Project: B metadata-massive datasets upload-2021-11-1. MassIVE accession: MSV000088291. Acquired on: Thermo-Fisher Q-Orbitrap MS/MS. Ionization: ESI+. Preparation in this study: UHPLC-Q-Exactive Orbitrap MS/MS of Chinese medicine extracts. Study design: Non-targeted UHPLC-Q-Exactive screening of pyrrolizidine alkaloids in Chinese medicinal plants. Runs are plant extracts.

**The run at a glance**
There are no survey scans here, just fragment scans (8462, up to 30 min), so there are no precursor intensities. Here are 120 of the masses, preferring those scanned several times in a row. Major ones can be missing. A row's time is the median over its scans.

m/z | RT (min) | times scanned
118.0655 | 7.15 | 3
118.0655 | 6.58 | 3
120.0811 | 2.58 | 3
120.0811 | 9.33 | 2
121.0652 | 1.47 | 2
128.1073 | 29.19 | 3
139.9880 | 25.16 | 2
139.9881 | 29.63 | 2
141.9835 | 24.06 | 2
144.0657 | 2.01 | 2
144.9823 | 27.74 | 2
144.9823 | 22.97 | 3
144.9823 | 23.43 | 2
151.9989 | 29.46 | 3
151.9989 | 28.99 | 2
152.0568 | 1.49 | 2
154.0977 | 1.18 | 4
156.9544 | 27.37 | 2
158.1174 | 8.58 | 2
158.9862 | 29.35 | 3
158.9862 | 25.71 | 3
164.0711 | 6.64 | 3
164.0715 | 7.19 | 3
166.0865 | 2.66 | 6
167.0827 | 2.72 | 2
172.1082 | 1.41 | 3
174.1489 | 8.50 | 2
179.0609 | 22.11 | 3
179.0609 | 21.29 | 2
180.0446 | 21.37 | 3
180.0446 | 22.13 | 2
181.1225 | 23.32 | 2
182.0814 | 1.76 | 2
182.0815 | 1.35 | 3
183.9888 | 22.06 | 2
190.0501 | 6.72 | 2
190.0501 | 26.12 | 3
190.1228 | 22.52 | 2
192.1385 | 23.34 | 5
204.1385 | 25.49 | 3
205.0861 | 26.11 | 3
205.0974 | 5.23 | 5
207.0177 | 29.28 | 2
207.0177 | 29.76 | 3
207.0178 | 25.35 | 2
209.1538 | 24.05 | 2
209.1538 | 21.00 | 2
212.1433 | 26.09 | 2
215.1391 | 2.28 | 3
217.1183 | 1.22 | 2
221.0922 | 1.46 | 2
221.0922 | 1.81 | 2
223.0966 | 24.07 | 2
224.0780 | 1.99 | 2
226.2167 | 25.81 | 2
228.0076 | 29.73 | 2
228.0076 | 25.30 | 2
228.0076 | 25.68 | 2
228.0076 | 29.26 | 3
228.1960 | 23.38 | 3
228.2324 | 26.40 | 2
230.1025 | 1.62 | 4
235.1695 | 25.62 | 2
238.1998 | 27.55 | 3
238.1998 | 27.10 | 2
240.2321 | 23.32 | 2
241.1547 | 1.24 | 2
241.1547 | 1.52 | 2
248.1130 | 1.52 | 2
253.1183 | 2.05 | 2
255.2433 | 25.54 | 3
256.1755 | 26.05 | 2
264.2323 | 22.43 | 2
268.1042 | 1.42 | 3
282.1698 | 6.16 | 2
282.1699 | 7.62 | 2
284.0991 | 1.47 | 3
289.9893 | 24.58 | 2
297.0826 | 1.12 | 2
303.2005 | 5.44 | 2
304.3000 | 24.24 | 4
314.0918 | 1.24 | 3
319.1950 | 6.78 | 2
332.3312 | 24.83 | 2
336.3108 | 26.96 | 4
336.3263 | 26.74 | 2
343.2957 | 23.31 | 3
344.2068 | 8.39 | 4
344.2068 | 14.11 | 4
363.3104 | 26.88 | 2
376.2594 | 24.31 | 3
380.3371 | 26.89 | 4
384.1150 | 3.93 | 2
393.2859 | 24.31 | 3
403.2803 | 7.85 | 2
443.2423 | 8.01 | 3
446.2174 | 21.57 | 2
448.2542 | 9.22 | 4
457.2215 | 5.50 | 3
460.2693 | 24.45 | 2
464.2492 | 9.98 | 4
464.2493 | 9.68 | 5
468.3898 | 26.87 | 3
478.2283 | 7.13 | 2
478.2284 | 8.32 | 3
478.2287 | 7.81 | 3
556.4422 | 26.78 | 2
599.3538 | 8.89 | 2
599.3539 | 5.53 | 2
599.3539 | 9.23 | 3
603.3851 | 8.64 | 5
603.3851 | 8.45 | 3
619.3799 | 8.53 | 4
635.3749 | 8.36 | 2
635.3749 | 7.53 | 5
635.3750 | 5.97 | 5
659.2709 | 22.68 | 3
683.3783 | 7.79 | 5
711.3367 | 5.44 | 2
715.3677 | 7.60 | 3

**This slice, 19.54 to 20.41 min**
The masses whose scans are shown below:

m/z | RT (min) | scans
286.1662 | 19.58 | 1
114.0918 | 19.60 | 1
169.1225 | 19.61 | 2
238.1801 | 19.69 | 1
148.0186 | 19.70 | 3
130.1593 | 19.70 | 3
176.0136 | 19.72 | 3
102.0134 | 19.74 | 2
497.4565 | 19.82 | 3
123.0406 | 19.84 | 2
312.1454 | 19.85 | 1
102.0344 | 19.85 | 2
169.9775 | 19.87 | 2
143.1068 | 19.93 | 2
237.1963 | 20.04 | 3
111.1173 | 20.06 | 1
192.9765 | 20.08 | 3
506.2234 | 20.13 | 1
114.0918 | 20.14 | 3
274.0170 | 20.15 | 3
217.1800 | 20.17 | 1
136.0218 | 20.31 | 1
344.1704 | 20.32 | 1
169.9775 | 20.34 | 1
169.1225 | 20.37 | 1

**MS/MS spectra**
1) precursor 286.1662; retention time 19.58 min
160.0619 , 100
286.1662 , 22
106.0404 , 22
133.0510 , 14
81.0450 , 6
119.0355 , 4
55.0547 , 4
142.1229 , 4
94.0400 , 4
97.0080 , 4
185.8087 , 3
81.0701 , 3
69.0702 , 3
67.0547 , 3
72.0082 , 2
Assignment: Candidate ion formulas, none certain: C15H20N5O+ 0.89. Top candidate: [M+H]+ of C15H19N5O. If C15H20N5O+: assigned product ions: 160.0619 C7H6N5+, 133.0510 C6H5N4+, 119.0355 C5H3N4+, 106.0404 C5H4N3+, 81.0450 C4H5N2+. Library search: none.

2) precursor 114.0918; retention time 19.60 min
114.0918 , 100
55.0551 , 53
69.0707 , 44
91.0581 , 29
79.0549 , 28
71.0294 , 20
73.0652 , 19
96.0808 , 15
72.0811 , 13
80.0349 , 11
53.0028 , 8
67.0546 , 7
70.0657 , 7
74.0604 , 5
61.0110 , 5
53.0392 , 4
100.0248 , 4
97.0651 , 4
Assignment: Composition C6H12NO+; not identified further. Estimated probability 0.99.
Peaks:
114.0918 = precursor
97.0651 = C6H9O+ (loss of NH3)
96.0808 = C6H10N+ (loss of H2O)
79.0549 = C6H7+ (loss of H2O + NH3)
74.0604 = C3H8NO+ (loss of C3H4)
73.0652 = C4H9O+ (loss of C2H3N)
72.0811 = C4H10N+ (loss of C2H2O)
70.0657 = C4H8N+ (loss of C2H4O)
69.0707 = C5H9+ (loss of CH3NO)
67.0546 = C5H7+ (loss of CH5NO)
55.0551 = C4H7+ (loss of C2H5NO)
53.0392 = C4H5+ (loss of C2H7NO)
53.0028 = C3HO+

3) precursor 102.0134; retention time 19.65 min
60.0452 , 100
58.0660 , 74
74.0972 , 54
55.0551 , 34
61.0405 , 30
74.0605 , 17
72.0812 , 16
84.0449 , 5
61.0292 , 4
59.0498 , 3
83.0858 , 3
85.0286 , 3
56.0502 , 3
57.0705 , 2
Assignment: No confident formula. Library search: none.

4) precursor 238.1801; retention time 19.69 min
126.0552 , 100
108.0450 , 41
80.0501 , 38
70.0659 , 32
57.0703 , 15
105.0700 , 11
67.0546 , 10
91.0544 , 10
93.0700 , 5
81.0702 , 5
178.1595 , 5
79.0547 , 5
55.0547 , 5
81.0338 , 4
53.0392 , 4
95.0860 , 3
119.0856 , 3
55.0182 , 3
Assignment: C14H24NO2+; most likely C14H23NO2 as [M+H]+. No structure assigned. Estimated probability 0.96.
Peaks:
178.1595 = C12H20N+ (loss of C2H4O2)
126.0552 = C6H8NO2+
108.0450 = C6H6NO+
105.0700 = C8H9+
93.0700 = C7H9+
91.0544 = C7H7+
81.0702 = C6H9+
81.0338 = C5H5O+
80.0501 = C5H6N+
79.0547 = C6H7+
70.0659 = C4H8N+
67.0546 = C5H7+
57.0703 = C4H9+
55.0547 = C4H7+
53.0392 = C4H5+

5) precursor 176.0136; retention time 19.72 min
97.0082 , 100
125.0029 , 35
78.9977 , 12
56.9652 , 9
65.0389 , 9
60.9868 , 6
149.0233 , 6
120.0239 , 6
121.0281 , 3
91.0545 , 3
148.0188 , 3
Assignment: No confident formula. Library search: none.

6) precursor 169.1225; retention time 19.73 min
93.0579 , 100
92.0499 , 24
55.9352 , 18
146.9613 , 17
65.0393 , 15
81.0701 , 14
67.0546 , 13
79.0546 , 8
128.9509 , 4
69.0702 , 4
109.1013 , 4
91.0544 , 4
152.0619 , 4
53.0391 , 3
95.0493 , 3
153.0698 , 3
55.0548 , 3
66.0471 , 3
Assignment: C10H17O2+; most likely C10H16O2 as [M+H]+. No structure assigned. Some main peaks are unassigned, so the spectrum may be mixed.

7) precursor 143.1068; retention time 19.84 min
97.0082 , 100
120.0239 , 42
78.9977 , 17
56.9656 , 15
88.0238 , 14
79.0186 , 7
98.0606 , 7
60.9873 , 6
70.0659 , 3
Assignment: Best ion formula, uncertain: C8H15O2+. The call may need more than this one scan. Some main peaks are unassigned, so the spectrum may be mixed.

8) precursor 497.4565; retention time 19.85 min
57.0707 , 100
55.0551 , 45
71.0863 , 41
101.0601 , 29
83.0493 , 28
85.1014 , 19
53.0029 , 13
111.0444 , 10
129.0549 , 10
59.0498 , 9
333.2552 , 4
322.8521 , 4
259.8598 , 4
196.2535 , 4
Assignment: Best ion formula, uncertain: C31H61O4+. Estimated probability 0.81. Likely class: Fatty Acyls.
Peaks:
129.0549 = C6H9O3+
111.0444 = C6H7O2+
101.0601 = C5H9O2+
85.1014 = C6H13+
83.0493 = C5H7O+
71.0863 = C5H11+
59.0498 = C3H7O+
57.0707 = C4H9+
55.0551 = C4H7+
53.0029 = C3HO+

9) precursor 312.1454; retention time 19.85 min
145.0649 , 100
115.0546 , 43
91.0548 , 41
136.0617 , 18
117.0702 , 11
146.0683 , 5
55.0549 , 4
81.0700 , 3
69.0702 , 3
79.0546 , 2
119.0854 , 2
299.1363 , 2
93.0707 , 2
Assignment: Candidate ion formulas, none certain: C16H18N5O2+ 0.79. Top candidate: [M+H]+ of C16H17N5O2. If C16H18N5O2+: peaks explained: 145.0649 C10H9O+, 136.0617 C5H6N5+, 117.0702 C9H9+, 115.0546 C9H7+, 91.0548 C7H7+. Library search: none.

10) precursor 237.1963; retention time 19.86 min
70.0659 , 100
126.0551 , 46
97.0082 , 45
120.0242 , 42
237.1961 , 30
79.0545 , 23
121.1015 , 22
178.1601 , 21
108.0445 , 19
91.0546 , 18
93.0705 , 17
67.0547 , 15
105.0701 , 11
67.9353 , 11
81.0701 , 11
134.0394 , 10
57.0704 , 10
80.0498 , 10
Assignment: Best ion formula, uncertain: C14H25N2O+. The call may need more than this one scan. Estimated probability 0.67.
Peaks:
237.1961 = precursor
178.1601 = C12H20N+ (loss of C2H5NO)
121.1015 = C9H13+
108.0445 = C6H6NO+
105.0701 = C8H9+
93.0705 = C7H9+
91.0546 = C7H7+
81.0701 = C6H9+
80.0498 = C5H6N+
79.0545 = C6H7+
70.0659 = C4H8N+
67.0547 = C5H7+
57.0704 = C4H9+

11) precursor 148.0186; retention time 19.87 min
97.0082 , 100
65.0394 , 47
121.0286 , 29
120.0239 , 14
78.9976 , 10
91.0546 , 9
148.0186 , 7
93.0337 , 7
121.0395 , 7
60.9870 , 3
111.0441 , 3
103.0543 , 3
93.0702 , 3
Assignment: Precursor loses CO to 120.0239. No confident formula. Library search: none.

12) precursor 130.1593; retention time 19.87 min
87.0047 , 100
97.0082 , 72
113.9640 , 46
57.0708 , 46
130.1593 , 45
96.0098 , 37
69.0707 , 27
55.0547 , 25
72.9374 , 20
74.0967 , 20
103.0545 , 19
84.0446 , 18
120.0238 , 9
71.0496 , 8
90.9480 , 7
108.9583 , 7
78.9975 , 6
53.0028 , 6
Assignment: Best ion formula, uncertain: C8H20N+. The call may need more than this one scan. Some main peaks are unassigned, so the spectrum may be mixed.

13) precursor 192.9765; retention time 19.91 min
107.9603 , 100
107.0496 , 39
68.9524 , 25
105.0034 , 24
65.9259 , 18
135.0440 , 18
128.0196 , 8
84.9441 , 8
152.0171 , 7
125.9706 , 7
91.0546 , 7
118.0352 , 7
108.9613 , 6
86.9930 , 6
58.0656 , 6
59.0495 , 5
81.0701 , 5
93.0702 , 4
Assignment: No confident formula. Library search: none.

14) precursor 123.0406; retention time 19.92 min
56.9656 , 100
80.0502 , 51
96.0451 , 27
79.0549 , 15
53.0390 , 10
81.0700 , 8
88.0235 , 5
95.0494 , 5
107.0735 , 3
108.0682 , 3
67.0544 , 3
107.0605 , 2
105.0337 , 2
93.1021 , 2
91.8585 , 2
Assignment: Fragments with one fitting formula: 53.0390 C4H5+. No confident formula. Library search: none.

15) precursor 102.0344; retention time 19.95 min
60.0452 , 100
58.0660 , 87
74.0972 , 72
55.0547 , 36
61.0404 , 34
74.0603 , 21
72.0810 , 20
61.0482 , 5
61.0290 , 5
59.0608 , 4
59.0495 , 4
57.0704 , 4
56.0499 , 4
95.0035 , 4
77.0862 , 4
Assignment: No confident formula. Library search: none.

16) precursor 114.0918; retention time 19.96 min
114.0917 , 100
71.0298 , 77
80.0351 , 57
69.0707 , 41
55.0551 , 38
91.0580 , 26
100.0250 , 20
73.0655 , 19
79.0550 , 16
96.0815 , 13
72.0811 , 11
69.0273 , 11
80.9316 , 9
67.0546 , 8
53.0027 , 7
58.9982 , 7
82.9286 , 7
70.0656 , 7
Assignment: Composition C6H12NO+; not identified further.

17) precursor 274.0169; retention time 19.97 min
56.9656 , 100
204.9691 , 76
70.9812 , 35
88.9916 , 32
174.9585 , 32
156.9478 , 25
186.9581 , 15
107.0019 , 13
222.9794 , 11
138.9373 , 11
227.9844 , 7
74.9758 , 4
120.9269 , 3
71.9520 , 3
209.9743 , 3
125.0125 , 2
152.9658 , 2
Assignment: Likely inorganic or metal-containing ion. Estimated probability 0.80.

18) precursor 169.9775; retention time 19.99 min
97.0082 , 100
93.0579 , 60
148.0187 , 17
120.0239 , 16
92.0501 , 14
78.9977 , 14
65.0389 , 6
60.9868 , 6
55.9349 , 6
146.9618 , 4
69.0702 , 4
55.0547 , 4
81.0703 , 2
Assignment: No confident formula. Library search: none.

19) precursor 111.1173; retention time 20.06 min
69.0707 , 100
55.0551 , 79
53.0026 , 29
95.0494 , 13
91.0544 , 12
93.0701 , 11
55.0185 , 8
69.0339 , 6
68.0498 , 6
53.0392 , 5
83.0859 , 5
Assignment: Composition C8H15+; not identified further. Estimated probability 1.00.
Peaks:
83.0859 = C6H11+ (loss of C2H4)
69.0707 = C5H9+ (loss of C3H6)
55.0551 = C4H7+ (loss of C4H8)
53.0392 = C4H5+ (loss of C4H10)

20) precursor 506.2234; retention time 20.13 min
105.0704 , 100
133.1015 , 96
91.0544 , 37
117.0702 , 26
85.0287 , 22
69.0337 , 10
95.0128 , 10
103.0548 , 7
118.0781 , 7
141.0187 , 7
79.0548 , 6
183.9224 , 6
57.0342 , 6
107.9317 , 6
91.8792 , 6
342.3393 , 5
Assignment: C22H36NO12+ fits the precursor's mass; [M+NH4]+ of C22H32O12. Structure not assigned.
Peaks:
141.0187 = C6H5O4+
133.1015 = C10H13+
117.0702 = C9H9+
105.0704 = C8H9+
103.0548 = C8H7+
95.0128 = C5H3O2+
91.0544 = C7H7+
85.0287 = C4H5O2+
79.0548 = C6H7+
69.0337 = C4H5O+
57.0342 = C3H5O+

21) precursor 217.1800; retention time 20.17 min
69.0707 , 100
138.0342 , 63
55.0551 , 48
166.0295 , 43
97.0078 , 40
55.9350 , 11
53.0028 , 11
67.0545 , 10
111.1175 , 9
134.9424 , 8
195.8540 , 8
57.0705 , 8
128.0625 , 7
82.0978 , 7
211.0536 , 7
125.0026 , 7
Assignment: C12H25O3+; most likely C12H24O3 as [M+H]+. No structure assigned. Estimated probability 0.94.
Chance of each structure for C12H24O3 [M+H]+:
CC(C)C(=O)OCC(C)(C)C(O)C(C)C (7%)
(1-hydroxy-2,2,4-trimethylpentan-3-yl) 2-methylpropanoate, CC(C)C(=O)OC(C(C)C)C(C)(C)CO (4%)
not listed (89%)
Peaks:
111.1175 = C8H15+
69.0707 = C5H9+
67.0545 = C5H7+
57.0705 = C4H9+
55.0551 = C4H7+
53.0028 = C3HO+

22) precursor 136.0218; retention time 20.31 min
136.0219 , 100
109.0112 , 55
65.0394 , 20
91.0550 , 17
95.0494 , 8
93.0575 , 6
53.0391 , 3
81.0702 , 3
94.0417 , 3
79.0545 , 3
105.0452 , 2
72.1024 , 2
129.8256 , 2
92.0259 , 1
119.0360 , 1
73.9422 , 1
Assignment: Composition C7H6NS+; not identified further. Estimated probability 1.00. Likely class: Benzothiazoles.
Peaks:
136.0219 = precursor
109.0112 = C6H5S+ (loss of HCN)
65.0394 = C5H5+ (loss of C2HNS)

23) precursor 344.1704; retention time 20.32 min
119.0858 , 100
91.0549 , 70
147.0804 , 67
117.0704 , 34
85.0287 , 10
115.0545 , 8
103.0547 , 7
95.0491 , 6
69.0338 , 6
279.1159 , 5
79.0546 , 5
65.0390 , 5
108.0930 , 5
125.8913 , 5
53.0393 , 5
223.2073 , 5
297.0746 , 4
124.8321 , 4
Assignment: C16H26NO7+; most likely C16H22O7 as [M+NH4]+. No structure assigned. Estimated probability 0.98.
Chance of each structure for C16H22O7 [M+NH4]+:
C=CC(C#CC#CCCCO)OC1OC(CO)C(O)C(O)C1O (8%)
CC=CC#CC#CC(O)CCOC1OC(CO)C(O)C(O)C1O (4%)
not listed (88%)
Peaks:
147.0804 = C10H11O+
119.0858 = C9H11+
117.0704 = C9H9+
115.0545 = C9H7+
103.0547 = C8H7+
95.0491 = C6H7O+
91.0549 = C7H7+
85.0287 = C4H5O2+
79.0546 = C6H7+
69.0338 = C4H5O+
65.0390 = C5H5+
53.0393 = C4H5+

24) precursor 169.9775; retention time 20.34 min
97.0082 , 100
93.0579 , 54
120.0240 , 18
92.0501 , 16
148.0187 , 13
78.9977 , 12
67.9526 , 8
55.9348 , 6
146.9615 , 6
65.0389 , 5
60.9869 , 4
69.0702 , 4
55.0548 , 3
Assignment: No confident formula. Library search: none.

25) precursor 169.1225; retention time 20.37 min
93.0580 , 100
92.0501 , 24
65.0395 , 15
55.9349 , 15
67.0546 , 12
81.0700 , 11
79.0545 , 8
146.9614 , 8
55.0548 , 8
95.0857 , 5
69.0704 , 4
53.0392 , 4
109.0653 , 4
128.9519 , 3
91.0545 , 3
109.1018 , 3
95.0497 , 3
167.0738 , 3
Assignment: C10H17O2+; most likely C10H16O2 as [M+H]+. No structure assigned. Some main peaks are unassigned, so the spectrum may be mixed.

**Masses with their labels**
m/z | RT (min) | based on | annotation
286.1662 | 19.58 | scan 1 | unknown
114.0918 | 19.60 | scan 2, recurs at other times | C6H12NO+ (perhaps background, or a peak's tail)
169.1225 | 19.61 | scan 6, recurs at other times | probably C10H16O2 [M+H]+ (the spectrum may be mixed) (perhaps background, or a peak's tail)
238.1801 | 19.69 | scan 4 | probably C14H23NO2 [M+H]+
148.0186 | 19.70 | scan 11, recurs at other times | unknown (perhaps background, or a peak's tail)
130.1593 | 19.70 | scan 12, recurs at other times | tentatively C8H20N+ (the spectrum may be mixed) (perhaps background, or a peak's tail)
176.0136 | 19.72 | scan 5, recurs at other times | unknown (perhaps background, or a peak's tail)
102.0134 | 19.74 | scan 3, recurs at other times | unknown (perhaps background, or a peak's tail)
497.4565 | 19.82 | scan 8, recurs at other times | tentatively C31H61O4+ (perhaps background, or a peak's tail)
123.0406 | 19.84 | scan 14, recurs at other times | unknown (perhaps background, or a peak's tail)
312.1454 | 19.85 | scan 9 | unknown
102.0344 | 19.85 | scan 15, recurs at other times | unknown (perhaps background, or a peak's tail)
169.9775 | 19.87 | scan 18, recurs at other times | unknown (perhaps background, or a peak's tail)
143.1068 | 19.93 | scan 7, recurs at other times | tentatively C8H15O2+ (the spectrum may be mixed) (perhaps background, or a peak's tail)
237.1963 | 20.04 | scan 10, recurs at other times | tentatively C14H25N2O+ (perhaps background, or a peak's tail)
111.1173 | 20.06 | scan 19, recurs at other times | C8H15+ (perhaps background, or a peak's tail)
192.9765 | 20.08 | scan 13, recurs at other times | unknown (perhaps background, or a peak's tail)
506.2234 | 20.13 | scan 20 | probably C22H32O12 [M+NH4]+
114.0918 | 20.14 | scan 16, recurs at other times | probably C6H12NO+ (perhaps background, or a peak's tail)
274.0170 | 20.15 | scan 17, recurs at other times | probably an inorganic or metal-containing ion (perhaps background, or a peak's tail)
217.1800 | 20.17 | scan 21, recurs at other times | probably C12H24O3 [M+H]+ (perhaps background, or a peak's tail)
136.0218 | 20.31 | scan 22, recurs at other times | C7H6NS+ (perhaps background, or a peak's tail)
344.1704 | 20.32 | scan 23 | probably C16H22O7 [M+NH4]+
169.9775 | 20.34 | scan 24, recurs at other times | unknown (perhaps background, or a peak's tail)
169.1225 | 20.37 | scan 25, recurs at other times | probably C10H16O2 [M+H]+ (the spectrum may be mixed) (perhaps background, or a peak's tail)